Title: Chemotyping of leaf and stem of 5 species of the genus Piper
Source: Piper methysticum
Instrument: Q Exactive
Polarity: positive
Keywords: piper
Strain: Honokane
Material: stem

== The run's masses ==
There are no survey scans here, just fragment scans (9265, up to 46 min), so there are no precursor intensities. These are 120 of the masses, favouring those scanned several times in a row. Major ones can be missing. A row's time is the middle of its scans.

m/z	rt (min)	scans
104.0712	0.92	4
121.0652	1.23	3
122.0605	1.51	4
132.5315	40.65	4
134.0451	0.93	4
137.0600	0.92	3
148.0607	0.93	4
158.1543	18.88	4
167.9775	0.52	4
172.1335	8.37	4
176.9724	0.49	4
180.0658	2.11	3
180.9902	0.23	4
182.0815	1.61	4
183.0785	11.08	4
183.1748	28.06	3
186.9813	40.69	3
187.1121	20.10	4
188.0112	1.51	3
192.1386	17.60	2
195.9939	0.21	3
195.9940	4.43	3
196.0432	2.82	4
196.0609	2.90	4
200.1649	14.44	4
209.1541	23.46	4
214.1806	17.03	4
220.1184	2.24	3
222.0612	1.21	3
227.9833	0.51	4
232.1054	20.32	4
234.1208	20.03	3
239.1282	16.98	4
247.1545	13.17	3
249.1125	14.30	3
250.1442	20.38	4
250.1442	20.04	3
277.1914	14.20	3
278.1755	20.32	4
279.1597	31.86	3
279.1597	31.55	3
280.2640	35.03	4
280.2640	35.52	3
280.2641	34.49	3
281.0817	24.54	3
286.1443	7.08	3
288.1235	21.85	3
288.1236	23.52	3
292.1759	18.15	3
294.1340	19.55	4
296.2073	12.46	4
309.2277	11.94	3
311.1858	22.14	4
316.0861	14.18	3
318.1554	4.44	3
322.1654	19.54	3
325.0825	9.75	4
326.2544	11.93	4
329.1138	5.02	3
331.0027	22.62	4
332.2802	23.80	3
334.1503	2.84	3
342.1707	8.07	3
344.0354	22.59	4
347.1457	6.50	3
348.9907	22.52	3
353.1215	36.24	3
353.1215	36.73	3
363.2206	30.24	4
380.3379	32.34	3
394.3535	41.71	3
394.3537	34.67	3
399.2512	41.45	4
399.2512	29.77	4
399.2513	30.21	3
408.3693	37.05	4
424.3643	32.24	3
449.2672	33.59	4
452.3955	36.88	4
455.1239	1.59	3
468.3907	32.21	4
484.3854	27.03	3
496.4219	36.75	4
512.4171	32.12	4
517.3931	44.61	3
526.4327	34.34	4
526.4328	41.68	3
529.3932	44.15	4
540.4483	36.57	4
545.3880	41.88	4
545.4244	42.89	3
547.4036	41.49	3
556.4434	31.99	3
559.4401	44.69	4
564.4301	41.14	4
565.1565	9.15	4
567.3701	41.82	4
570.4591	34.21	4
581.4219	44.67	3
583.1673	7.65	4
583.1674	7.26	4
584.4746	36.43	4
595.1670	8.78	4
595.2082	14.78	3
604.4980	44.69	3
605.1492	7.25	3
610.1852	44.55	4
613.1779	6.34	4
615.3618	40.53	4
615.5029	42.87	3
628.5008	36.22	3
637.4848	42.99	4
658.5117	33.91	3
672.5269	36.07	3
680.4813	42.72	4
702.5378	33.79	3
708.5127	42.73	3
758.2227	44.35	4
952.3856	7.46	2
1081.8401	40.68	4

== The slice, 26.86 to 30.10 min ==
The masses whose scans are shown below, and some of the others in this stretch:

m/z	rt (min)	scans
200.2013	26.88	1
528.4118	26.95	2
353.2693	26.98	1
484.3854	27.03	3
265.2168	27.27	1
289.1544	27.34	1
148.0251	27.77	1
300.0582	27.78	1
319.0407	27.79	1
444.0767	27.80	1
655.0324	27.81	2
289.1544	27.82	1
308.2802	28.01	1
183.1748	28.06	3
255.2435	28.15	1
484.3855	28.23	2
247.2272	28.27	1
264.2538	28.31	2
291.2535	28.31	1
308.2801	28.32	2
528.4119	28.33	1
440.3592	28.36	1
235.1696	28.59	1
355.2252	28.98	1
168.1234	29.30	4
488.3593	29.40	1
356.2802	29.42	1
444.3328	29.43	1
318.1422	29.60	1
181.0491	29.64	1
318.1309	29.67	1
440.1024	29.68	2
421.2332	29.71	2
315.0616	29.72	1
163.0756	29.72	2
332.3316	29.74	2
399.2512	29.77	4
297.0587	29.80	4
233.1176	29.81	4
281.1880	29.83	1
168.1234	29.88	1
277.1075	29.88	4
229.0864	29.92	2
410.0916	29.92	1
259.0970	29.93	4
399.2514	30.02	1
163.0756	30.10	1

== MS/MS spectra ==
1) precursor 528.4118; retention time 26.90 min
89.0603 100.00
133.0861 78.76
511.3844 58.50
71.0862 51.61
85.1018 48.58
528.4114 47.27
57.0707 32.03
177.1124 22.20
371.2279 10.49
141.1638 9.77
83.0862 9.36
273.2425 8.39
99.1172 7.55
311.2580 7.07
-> Likely formula C26H54O9 ([M+NH4]+, ion C26H58NO9+). Confidence 0.98. Class: Organooxygen compounds.
Possible structures for C26H54O9 [M+NH4]+ (probability): CCCCCCCCCCOCCOCCOCCOCCOCCOCCOCCOCCO (51%); none of these (49%)
Peak formulas, by exact mass: 57.0707 C4H9+; 71.0862 C5H11+; 83.0862 C6H11+; 85.1018 C6H13+; 89.0603 C4H9O2+; 99.1172 C7H15+; 133.0861 C6H13O3+; 141.1638 C10H21+; 177.1124 C8H17O4+; 273.2425 C16H33O3+; 371.2279 C16H35O9+; 511.3844 C26H55O9+; 528.4114 C26H58NO9+ precursor

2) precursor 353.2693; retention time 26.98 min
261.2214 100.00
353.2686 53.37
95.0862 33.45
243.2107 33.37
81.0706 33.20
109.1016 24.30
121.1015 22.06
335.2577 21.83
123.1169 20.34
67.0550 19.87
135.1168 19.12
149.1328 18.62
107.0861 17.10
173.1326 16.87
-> The ion is C21H37O4+. Confidence 1.00. Class: Fatty Acyls.
Peak formulas, by exact mass: 67.0550 C5H7+; 81.0706 C6H9+; 95.0862 C7H11+; 107.0861 C8H11+; 109.1016 C8H13+; 121.1015 C9H13+; 123.1169 C9H15+; 135.1168 C10H15+; 149.1328 C11H17+; 173.1326 C13H17+; 243.2107 C18H27+; 261.2214 C18H29O+; 335.2577 C21H35O3+; 353.2686 C21H37O4+ precursor

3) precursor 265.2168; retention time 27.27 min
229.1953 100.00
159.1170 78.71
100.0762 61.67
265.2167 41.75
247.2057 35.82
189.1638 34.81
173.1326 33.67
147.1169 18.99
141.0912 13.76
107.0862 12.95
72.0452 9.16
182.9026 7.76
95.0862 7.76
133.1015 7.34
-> The ion is C17H29O2+. Confidence 0.99.
Peak formulas, by exact mass: 95.0862 C7H11+; 107.0862 C8H11+; 133.1015 C10H13+; 141.0912 C8H13O2+; 147.1169 C11H15+; 189.1638 C14H21+; 229.1953 C17H25+; 247.2057 C17H27O+; 265.2167 C17H29O2+ precursor

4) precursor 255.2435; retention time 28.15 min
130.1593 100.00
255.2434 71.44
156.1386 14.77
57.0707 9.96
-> Likely formula C15H30N2O ([M+H]+, ion C15H31N2O+). Confidence 0.99. Class: Organic carbonic acids and derivatives.
Possible structures for C15H30N2O [M+H]+ (probability): 1,1-dibutyl-3-cyclohexylurea, CCCCN(CCCC)C(=O)NC1CCCCC1 (32%); 3-cyclohexyl-1,1-bis(2-methylpropyl)urea, CC(C)CN(CC(C)C)C(=O)NC1CCCCC1 (17%); none of these (51%)
Peak formulas, by exact mass: 57.0707 C4H9+; 130.1593 C8H20N+; 156.1386 C9H18NO+; 255.2434 C15H31N2O+ precursor

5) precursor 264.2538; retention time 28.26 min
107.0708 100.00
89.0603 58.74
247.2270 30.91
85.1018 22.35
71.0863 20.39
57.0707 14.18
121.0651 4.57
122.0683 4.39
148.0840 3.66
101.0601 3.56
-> Likely formula C14H30O3 ([M+NH4]+, ion C14H34NO3+). Confidence 0.91.
Possible structures for C14H30O3 [M+NH4]+ (probability): 2-(2-decoxyethoxy)ethanol, CCCCCCCCCCOCCOCCO (42%); 2-[2-(8-methylnonoxy)ethoxy]ethanol, CC(C)CCCCCCCOCCOCCO (5%); 2-[2-(3-methylnonoxy)ethoxy]ethanol, CCCCCCC(C)CCOCCOCCO (4%); 2-[2-(7-methylnonoxy)ethoxy]ethanol, CCC(C)CCCCCCOCCOCCO (3%); none of these (46%)
Peak formulas, by exact mass: 57.0707 C4H9+; 71.0863 C5H11+; 85.1018 C6H13+; 107.0708 C4H11O3+; 247.2270 C14H31O3+

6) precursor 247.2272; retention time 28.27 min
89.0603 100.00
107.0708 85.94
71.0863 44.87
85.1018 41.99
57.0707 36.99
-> Appears at about the same time as scan 5, and together they fit one molecule, C14H30O3, as [M+NH4]+ there and [M+H]+ here. Tentatively 2-(2-decoxyethoxy)ethanol, CCCCCCCCCCOCCOCCO or a related isomer (C14H30O3, [M+H]+). Confidence 0.69. Class: Organooxygen compounds.
Peak formulas, by exact mass: 57.0707 C4H9+; 71.0863 C5H11+; 85.1018 C6H13+; 107.0708 C4H11O3+

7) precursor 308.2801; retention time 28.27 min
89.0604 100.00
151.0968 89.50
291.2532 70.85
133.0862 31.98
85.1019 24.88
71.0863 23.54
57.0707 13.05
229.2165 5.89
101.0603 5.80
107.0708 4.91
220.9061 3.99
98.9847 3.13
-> Tentatively 2-[2-(2-decoxyethoxy)ethoxy]ethanol, CCCCCCCCCCOCCOCCOCCO or a related isomer (C16H34O4, [M+NH4]+). Confidence 0.55. Class: Organooxygen compounds.
Peak formulas, by exact mass: 57.0707 C4H9+; 71.0863 C5H11+; 85.1019 C6H13+; 101.0603 C5H9O2+; 107.0708 C4H11O3+; 151.0968 C6H15O4+; 229.2165 C14H29O2+; 291.2532 C16H35O4+

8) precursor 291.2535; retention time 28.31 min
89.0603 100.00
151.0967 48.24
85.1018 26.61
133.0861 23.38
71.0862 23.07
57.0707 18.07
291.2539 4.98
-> Comes out with scan 7, and together they fit one molecule, C16H34O4, as [M+NH4]+ there and [M+H]+ here. The ion is then C16H35O4+.
Peak formulas, by exact mass: 57.0707 C4H9+; 71.0862 C5H11+; 85.1018 C6H13+; 151.0967 C6H15O4+; 291.2539 C16H35O4+ precursor

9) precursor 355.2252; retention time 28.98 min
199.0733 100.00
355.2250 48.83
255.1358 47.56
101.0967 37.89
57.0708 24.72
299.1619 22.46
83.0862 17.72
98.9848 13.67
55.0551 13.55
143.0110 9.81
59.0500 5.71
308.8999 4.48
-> Likely formula C16H35O6P ([M+H]+, ion C16H36O6P+). Confidence 0.98. Class: Organic phosphoric acids and derivatives.
Possible structures for C16H35O6P [M+H]+ (probability): CCCCOCCOP(=O)(OCCCC)OCCOCCCC (in silico) (22%); none of these (78%)
Peak formulas, by exact mass: 55.0551 C4H7+; 57.0708 C4H9+; 59.0500 C3H7O+; 83.0862 C6H11+; 98.9848 H4O4P+; 101.0967 C6H13O+; 143.0110 C2H8O5P+; 199.0733 C6H16O5P+; 255.1358 C10H24O5P+; 299.1619 C12H28O6P+; 355.2250 C16H36O6P+ precursor

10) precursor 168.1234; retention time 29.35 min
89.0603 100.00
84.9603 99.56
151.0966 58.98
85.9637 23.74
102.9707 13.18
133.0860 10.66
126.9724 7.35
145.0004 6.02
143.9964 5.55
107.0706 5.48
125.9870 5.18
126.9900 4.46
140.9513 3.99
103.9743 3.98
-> Likely formula C6H14O4 ([M+NH4]+, ion C6H18NO4+). Confidence 1.00. Class: Organooxygen compounds.
Possible structures for C6H14O4 [M+NH4]+ (probability): Triethylene glycol, OCCOCCOCCO (53%); none of these (47%)
Peak formulas, by exact mass: 89.0603 C4H9O2+; 107.0706 C4H11O3+; 133.0860 C6H13O3+; 151.0966 C6H15O4+

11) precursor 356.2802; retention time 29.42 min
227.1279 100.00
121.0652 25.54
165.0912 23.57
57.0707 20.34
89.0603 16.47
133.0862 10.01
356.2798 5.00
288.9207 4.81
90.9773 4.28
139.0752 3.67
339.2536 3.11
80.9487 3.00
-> The ion is C20H38NO4+. Confidence 1.00. Class: Benzene and substituted derivatives.
Peak formulas, by exact mass: 57.0707 C4H9+; 121.0652 C8H9O+; 165.0912 C10H13O2+; 227.1279 C12H19O4+; 356.2798 C20H38NO4+ precursor

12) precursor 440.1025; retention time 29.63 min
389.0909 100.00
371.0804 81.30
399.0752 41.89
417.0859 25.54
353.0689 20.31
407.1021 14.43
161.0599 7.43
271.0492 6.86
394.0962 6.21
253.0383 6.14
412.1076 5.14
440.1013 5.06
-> Formula candidates: C19H22NO9S+ 0.26. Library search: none.

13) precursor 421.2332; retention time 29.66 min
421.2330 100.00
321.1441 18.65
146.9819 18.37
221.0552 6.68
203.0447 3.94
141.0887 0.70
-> Likely formula C18H39O7P ([M+Na]+, ion C18H39NaO7P+). Confidence 1.00. Class: Organic phosphoric acids and derivatives.
Possible structures for C18H39O7P [M+Na]+ (probability): Tri(butoxyethyl)phosphate, CCCCOCCOP(=O)(OCCOCCCC)OCCOCCCC (17%); none of these (83%)
Peak formulas, by exact mass: 146.9819 C2H5NaO4P+; 203.0447 C6H13NaO4P+; 221.0552 C6H15NaO5P+; 321.1441 C12H27NaO6P+; 421.2330 C18H39NaO7P+ precursor

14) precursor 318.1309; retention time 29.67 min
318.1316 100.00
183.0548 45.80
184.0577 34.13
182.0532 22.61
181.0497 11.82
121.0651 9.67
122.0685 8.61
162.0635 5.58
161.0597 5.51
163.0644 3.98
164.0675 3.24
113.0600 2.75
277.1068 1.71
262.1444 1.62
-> By mass alone: 121.0651 C8H9O+, 113.0600 C6H9O2+. No confident formula. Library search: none.

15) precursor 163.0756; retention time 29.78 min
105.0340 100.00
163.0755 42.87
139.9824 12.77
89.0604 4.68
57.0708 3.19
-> The ion is C10H11O2+. Confidence 1.00.
Possible structures for C10H10O2 [M+H]+ (probability): Allyl benzoate, C=CCOC(=O)c1ccccc1 (48%); Benzoylacetone, CC(=O)CC(=O)c1ccccc1 (17%); none of these (35%)
Peak formulas, by exact mass: 105.0340 C7H5O+; 163.0755 C10H11O2+ precursor

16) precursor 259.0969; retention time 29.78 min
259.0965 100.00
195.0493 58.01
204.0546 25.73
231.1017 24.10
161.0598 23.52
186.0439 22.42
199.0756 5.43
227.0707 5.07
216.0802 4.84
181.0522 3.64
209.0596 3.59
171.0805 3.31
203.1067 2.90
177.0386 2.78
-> The ion is C15H15O4+. A better scan would help confirm this.

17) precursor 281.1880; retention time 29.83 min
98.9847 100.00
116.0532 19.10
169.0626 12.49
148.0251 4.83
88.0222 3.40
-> Likely formula C13H29O4P ([M+H]+, ion C13H30O4P+). Confidence 0.75. Class: Organic phosphoric acids and derivatives.
Peak formulas, by exact mass: 98.9847 H4O4P+; 169.0626 C5H14O4P+

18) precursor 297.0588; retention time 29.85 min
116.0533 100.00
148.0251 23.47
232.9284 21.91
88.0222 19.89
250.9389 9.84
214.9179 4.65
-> Disulfiram, C10H20N2S4, [M+H]+, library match (level 2). SMILES CCN(CC)C(=S)SSC(=S)N(CC)CC

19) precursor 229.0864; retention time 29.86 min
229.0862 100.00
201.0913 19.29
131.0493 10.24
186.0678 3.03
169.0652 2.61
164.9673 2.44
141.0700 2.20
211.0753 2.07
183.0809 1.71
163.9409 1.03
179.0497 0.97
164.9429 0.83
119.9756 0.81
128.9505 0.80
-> Tentative: Desmethoxyyangonin (C14H12O3, [M+H]+), COc1cc(C=Cc2ccccc2)oc(=O)c1, or a close isomer. (Phenylpropanoids and polyketides > Kavalactones).
Peak formulas, by exact mass: 131.0493 C9H7O+; 141.0700 C11H9+; 169.0652 C12H9O+; 179.0497 C13H7O+; 183.0809 C13H11O+; 186.0678 C12H10O2+•; 201.0913 C13H13O2+; 211.0753 C14H11O2+; 229.0862 C14H13O3+ precursor

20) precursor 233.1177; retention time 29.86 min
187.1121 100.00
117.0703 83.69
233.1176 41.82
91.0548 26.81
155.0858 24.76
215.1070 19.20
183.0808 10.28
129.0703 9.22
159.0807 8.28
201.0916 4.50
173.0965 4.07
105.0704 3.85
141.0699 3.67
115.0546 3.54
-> C14H16O3, seen as [M+H]+. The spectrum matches Dihydrokavain, C1(OC)=CC(=O)OC(CCc2ccccc2)C1 (MSI level 2).
Peak formulas, by exact mass: 91.0548 C7H7+ benzyl/tropylium; 105.0704 C8H9+ (piece *CCc1ccccc1); 115.0546 C9H7+; 117.0703 C9H9+; 129.0703 C10H9+; 141.0699 C11H9+; 155.0858 C12H11+; 159.0807 C11H11O+; 173.0965 C12H13O+; 183.0808 C13H11O+; 187.1121 C13H15O+; 201.0916 C13H13O2+; 215.1070 C14H15O2+; 233.1176 C14H17O3+ precursor

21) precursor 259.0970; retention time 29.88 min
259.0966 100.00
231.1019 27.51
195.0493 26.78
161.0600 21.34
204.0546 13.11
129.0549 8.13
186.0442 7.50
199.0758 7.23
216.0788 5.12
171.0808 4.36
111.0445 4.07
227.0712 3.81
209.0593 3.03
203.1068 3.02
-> Yangonin, COc1ccc(C=Cc2cc(OC)cc(=O)o2)cc1 or a close isomer (C15H14O4, [M+H]+). Confidence 0.90.
Possible structures for C15H14O4 [M+H]+ (probability): Yangonin, COc1ccc(C=Cc2cc(OC)cc(=O)o2)cc1 (46%); none of these (54%)
Peak formulas, by exact mass: 111.0445 C6H7O2+; 129.0549 C6H9O3+; 161.0600 C10H9O2+; 171.0808 C12H11O+; 199.0758 C13H11O2+; 203.1068 C13H15O2+; 209.0593 C14H9O2+; 216.0788 C13H12O3+•; 227.0712 C14H11O3+; 231.1019 C14H15O3+; 259.0966 C15H15O4+ precursor

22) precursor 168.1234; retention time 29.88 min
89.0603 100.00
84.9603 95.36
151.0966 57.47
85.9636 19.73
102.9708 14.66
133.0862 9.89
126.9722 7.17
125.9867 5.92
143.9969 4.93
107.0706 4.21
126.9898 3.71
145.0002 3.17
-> Likely formula C6H14O4 ([M+NH4]+, ion C6H18NO4+). Confidence 1.00. Class: Organooxygen compounds.
Possible structures for C6H14O4 [M+NH4]+ (probability): Triethylene glycol, OCCOCCOCCO (53%); none of these (47%)
Peak formulas, by exact mass: 89.0603 C4H9O2+; 107.0706 C4H11O3+; 133.0862 C6H13O3+; 151.0966 C6H15O4+

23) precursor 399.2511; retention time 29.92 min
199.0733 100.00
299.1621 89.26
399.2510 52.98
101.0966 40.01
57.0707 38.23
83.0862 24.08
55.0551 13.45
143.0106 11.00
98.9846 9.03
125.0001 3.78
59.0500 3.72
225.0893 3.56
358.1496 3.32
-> This mass peaks at the same time as that of scan 13, and together they fit one molecule, C18H39O7P, as [M+Na]+ there and [M+H]+ here. Neutral formula C18H39O7P ([M+H]+); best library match Tri(butoxyethyl)phosphate, SMILES CCCCOCCOP(=O)(OCCOCCCC)OCCOCCCC. (Organic phosphoric acids and derivatives).
Peak formulas, by exact mass: 55.0551 C4H7+; 57.0707 C4H9+; 59.0500 C3H7O+; 83.0862 C6H11+; 98.9846 H4O4P+; 101.0966 C6H13O+; 125.0001 C2H6O4P+; 143.0106 C2H8O5P+; 199.0733 C6H16O5P+; 225.0893 C8H18O5P+; 299.1621 C12H28O6P+; 399.2510 C18H40O7P+ precursor

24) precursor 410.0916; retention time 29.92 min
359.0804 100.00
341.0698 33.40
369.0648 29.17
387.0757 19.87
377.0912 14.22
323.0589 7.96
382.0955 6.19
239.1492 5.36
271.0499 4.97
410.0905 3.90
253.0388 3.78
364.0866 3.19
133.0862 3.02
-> Formula candidates: C18H20NO8S+ 0.53. Assuming C18H20NO8S+: assigned ions: 382.0955 C17H20NO7S+, 369.0648 C16H17O8S+, 341.0698 C15H17O7S+, 323.0589 C15H15O6S+. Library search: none.

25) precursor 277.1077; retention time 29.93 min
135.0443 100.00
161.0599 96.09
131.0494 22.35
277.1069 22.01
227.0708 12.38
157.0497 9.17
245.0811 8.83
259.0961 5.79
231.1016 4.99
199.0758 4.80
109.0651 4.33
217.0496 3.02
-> Neutral formula C15H16O5 ([M+H]+); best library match 7,8-dihydromethysticin, SMILES COC1=CC(=O)OC(CCc2ccc3c(c2)OCO3)C1.
Peak formulas, by exact mass: 109.0651 C7H9O+; 131.0494 C9H7O+; 135.0443 C8H7O2+ methylenedioxybenzyl or methoxybenzoyl; 161.0599 C10H9O2+; 199.0758 C13H11O2+; 217.0496 C12H9O4+; 227.0708 C14H11O3+; 231.1016 C14H15O3+; 245.0811 C14H13O4+; 259.0961 C15H15O4+; 277.1069 C15H17O5+ precursor

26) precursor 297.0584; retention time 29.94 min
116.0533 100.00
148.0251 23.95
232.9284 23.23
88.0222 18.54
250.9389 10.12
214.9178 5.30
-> [M+H]+ of Disulfiram (C10H20N2S4); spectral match. CCN(CC)C(=S)SSC(=S)N(CC)CC. Belongs to Organic nitrogen compounds / Organonitrogen compounds.

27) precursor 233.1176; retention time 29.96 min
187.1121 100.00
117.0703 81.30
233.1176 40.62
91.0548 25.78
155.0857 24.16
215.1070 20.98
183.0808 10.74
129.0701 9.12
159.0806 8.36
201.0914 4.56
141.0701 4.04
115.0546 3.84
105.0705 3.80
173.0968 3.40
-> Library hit: Dihydrokavain; C14H16O3; [M+H]+; COC1=CC(=O)OC(CCc2ccccc2)C1.
Peak formulas, by exact mass: 91.0548 C7H7+ benzyl/tropylium; 105.0705 C8H9+ (piece *CCc1ccccc1); 115.0546 C9H7+; 117.0703 C9H9+; 129.0701 C10H9+; 141.0701 C11H9+; 155.0857 C12H11+; 159.0806 C11H11O+; 173.0968 C12H13O+; 183.0808 C13H11O+; 187.1121 C13H15O+; 201.0914 C13H13O2+; 215.1070 C14H15O2+; 233.1176 C14H17O3+ precursor

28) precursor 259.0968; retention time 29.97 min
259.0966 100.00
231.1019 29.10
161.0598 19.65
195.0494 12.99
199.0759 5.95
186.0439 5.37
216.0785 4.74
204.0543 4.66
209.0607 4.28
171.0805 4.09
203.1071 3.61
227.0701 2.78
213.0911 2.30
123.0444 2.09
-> Yangonin, COc1ccc(C=Cc2cc(OC)cc(=O)o2)cc1 or a close isomer (C15H14O4, [M+H]+). Confidence 0.91.
Possible structures for C15H14O4 [M+H]+ (probability): Yangonin, COc1ccc(C=Cc2cc(OC)cc(=O)o2)cc1 (46%); none of these (54%)
Peak formulas, by exact mass: 123.0444 C7H7O2+; 161.0598 C10H9O2+; 171.0805 C12H11O+; 199.0759 C13H11O2+; 203.1071 C13H15O2+; 209.0607 C14H9O2+; 213.0911 C14H13O2+; 216.0785 C13H12O3+•; 227.0701 C14H11O3+; 231.1019 C14H15O3+; 259.0966 C15H15O4+ precursor

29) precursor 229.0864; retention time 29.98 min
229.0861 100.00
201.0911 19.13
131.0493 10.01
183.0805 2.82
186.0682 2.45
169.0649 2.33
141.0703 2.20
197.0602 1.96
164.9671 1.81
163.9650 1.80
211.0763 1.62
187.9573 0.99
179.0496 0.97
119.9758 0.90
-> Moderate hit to Desmethoxyyangonin, COc1cc(C=Cc2ccccc2)oc(=O)c1; C14H12O3 as [M+H]+. The formula is firmer than the structure.
Peak formulas, by exact mass: 131.0493 C9H7O+; 141.0703 C11H9+; 169.0649 C12H9O+; 179.0496 C13H7O+; 183.0805 C13H11O+; 186.0682 C12H10O2+•; 197.0602 C13H9O2+; 201.0911 C13H13O2+; 211.0763 C14H11O2+; 229.0861 C14H13O3+ precursor

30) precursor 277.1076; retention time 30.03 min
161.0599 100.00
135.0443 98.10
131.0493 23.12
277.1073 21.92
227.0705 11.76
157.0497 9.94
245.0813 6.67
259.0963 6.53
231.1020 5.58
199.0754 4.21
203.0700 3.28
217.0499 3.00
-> C15H16O5, seen as [M+H]+. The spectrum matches 7,8-dihydromethysticin, COC1=CC(=O)OC(CCc2ccc3c(c2)OCO3)C1 (MSI level 2).
Peak formulas, by exact mass: 131.0493 C9H7O+; 135.0443 C8H7O2+ methylenedioxybenzyl or methoxybenzoyl; 161.0599 C10H9O2+; 199.0754 C13H11O2+; 203.0700 C12H11O3+; 217.0499 C12H9O4+; 227.0705 C14H11O3+; 231.1020 C14H15O3+; 245.0813 C14H13O4+; 259.0963 C15H15O4+; 277.1073 C15H17O5+ precursor

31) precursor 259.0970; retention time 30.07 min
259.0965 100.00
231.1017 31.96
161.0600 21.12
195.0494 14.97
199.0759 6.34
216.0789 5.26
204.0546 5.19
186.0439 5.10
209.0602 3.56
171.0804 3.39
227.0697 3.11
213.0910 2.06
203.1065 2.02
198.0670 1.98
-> Yangonin, COc1ccc(C=Cc2cc(OC)cc(=O)o2)cc1 or a close isomer (C15H14O4, [M+H]+). Confidence 0.91.
Possible structures for C15H14O4 [M+H]+ (probability): Yangonin, COc1ccc(C=Cc2cc(OC)cc(=O)o2)cc1 (46%); none of these (54%)
Peak formulas, by exact mass: 161.0600 C10H9O2+; 171.0804 C12H11O+; 199.0759 C13H11O2+; 203.1065 C13H15O2+; 209.0602 C14H9O2+; 213.0910 C14H13O2+; 216.0789 C13H12O3+•; 227.0697 C14H11O3+; 231.1017 C14H15O3+; 259.0965 C15H15O4+ precursor

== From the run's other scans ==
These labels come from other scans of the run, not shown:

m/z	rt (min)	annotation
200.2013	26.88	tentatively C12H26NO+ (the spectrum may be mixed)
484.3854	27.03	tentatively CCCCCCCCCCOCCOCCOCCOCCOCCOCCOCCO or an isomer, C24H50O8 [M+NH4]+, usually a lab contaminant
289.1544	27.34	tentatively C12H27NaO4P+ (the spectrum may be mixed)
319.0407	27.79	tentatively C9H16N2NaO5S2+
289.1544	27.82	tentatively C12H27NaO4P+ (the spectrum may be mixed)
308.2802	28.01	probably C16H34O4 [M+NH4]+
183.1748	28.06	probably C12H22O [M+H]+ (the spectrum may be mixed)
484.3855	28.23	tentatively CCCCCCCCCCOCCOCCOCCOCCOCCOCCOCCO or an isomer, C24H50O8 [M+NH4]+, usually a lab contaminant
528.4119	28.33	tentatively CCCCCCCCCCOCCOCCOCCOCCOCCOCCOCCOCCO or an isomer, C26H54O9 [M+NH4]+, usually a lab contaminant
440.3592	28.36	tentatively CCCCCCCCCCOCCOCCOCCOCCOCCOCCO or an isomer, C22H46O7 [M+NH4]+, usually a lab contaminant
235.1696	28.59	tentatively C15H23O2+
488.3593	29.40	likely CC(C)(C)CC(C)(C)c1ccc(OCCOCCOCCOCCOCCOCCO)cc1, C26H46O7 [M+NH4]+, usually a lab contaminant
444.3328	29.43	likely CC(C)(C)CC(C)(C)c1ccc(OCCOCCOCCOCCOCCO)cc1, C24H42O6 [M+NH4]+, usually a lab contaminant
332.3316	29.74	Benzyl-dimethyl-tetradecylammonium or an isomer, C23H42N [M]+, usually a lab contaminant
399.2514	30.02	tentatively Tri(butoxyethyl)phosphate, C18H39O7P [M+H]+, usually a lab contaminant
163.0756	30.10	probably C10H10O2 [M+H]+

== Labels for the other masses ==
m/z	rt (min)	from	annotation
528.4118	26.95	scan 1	probably C26H54O9 [M+NH4]+
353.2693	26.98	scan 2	C21H37O4+
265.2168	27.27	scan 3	C17H29O2+
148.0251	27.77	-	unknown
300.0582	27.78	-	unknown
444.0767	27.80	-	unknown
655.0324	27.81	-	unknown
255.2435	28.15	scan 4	probably C15H30N2O [M+H]+
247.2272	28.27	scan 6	tentatively 2-(2-decoxyethoxy)ethanol or an isomer, C14H30O3 [M+H]+, usually a lab contaminant
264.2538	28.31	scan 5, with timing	probably [M+NH4]+ of the molecule that gives 247.2272 (tentatively 2-(2-decoxyethoxy)ethanol or an isomer), usually a lab contaminant
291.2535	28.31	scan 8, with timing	probably [M+H]+ of the molecule that gives 308.2801 (tentatively 2-[2-(2-decoxyethoxy)ethoxy]ethanol or an isomer), usually a lab contaminant
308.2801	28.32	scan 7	tentatively 2-[2-(2-decoxyethoxy)ethoxy]ethanol or an isomer, C16H34O4 [M+NH4]+, usually a lab contaminant
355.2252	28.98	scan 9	probably C16H35O6P [M+H]+
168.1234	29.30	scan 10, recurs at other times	probably C6H14O4 [M+NH4]+ (perhaps background, or a peak's tail)
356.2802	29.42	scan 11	C20H38NO4+
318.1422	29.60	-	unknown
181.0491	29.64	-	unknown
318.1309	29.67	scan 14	unknown
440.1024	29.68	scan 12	unknown
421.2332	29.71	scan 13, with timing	probably [M+Na]+ of the molecule that gives 399.2512 (putatively Tri(butoxyethyl)phosphate), usually a lab contaminant
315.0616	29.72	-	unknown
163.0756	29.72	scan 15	C10H11O2+
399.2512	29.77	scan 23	putatively Tri(butoxyethyl)phosphate, C18H39O7P [M+H]+, usually a lab contaminant
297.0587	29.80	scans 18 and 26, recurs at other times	putatively Disulfiram, C10H20N2S4 [M+H]+ (perhaps background, or a peak's tail)
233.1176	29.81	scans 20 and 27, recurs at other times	putatively Dihydrokavain, C14H16O3 [M+H]+ (perhaps background, or a peak's tail)
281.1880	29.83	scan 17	probably C13H29O4P [M+H]+
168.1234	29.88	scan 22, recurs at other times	probably C6H14O4 [M+NH4]+ (perhaps background, or a peak's tail)
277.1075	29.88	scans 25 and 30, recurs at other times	putatively 7,8-dihydromethysticin, C15H16O5 [M+H]+ (perhaps background, or a peak's tail)
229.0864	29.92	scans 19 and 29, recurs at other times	tentatively Desmethoxyyangonin or an isomer, C14H12O3 [M+H]+ (perhaps background, or a peak's tail)
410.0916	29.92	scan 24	unknown
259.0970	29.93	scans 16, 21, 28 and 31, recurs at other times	Yangonin or an isomer, C15H14O4 [M+H]+ (perhaps background, or a peak's tail)

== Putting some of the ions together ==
- At 28.27 min, 2 masses probably come from one molecule, tentatively 2-(2-decoxyethoxy)ethanol or an isomer (C14H30O3), usually a lab contaminant: 247.2272 [M+H]+ and 264.2538 [M+NH4]+.
- At 28.32 min, 2 masses probably come from one molecule, tentatively 2-[2-(2-decoxyethoxy)ethoxy]ethanol or an isomer (C16H34O4), usually a lab contaminant: 308.2801 [M+NH4]+ and 291.2535 [M+H]+.
- At 29.77 min, 2 masses probably come from one molecule, putatively Tri(butoxyethyl)phosphate (C18H39O7P), usually a lab contaminant: 399.2512 [M+H]+ and 421.2332 [M+Na]+.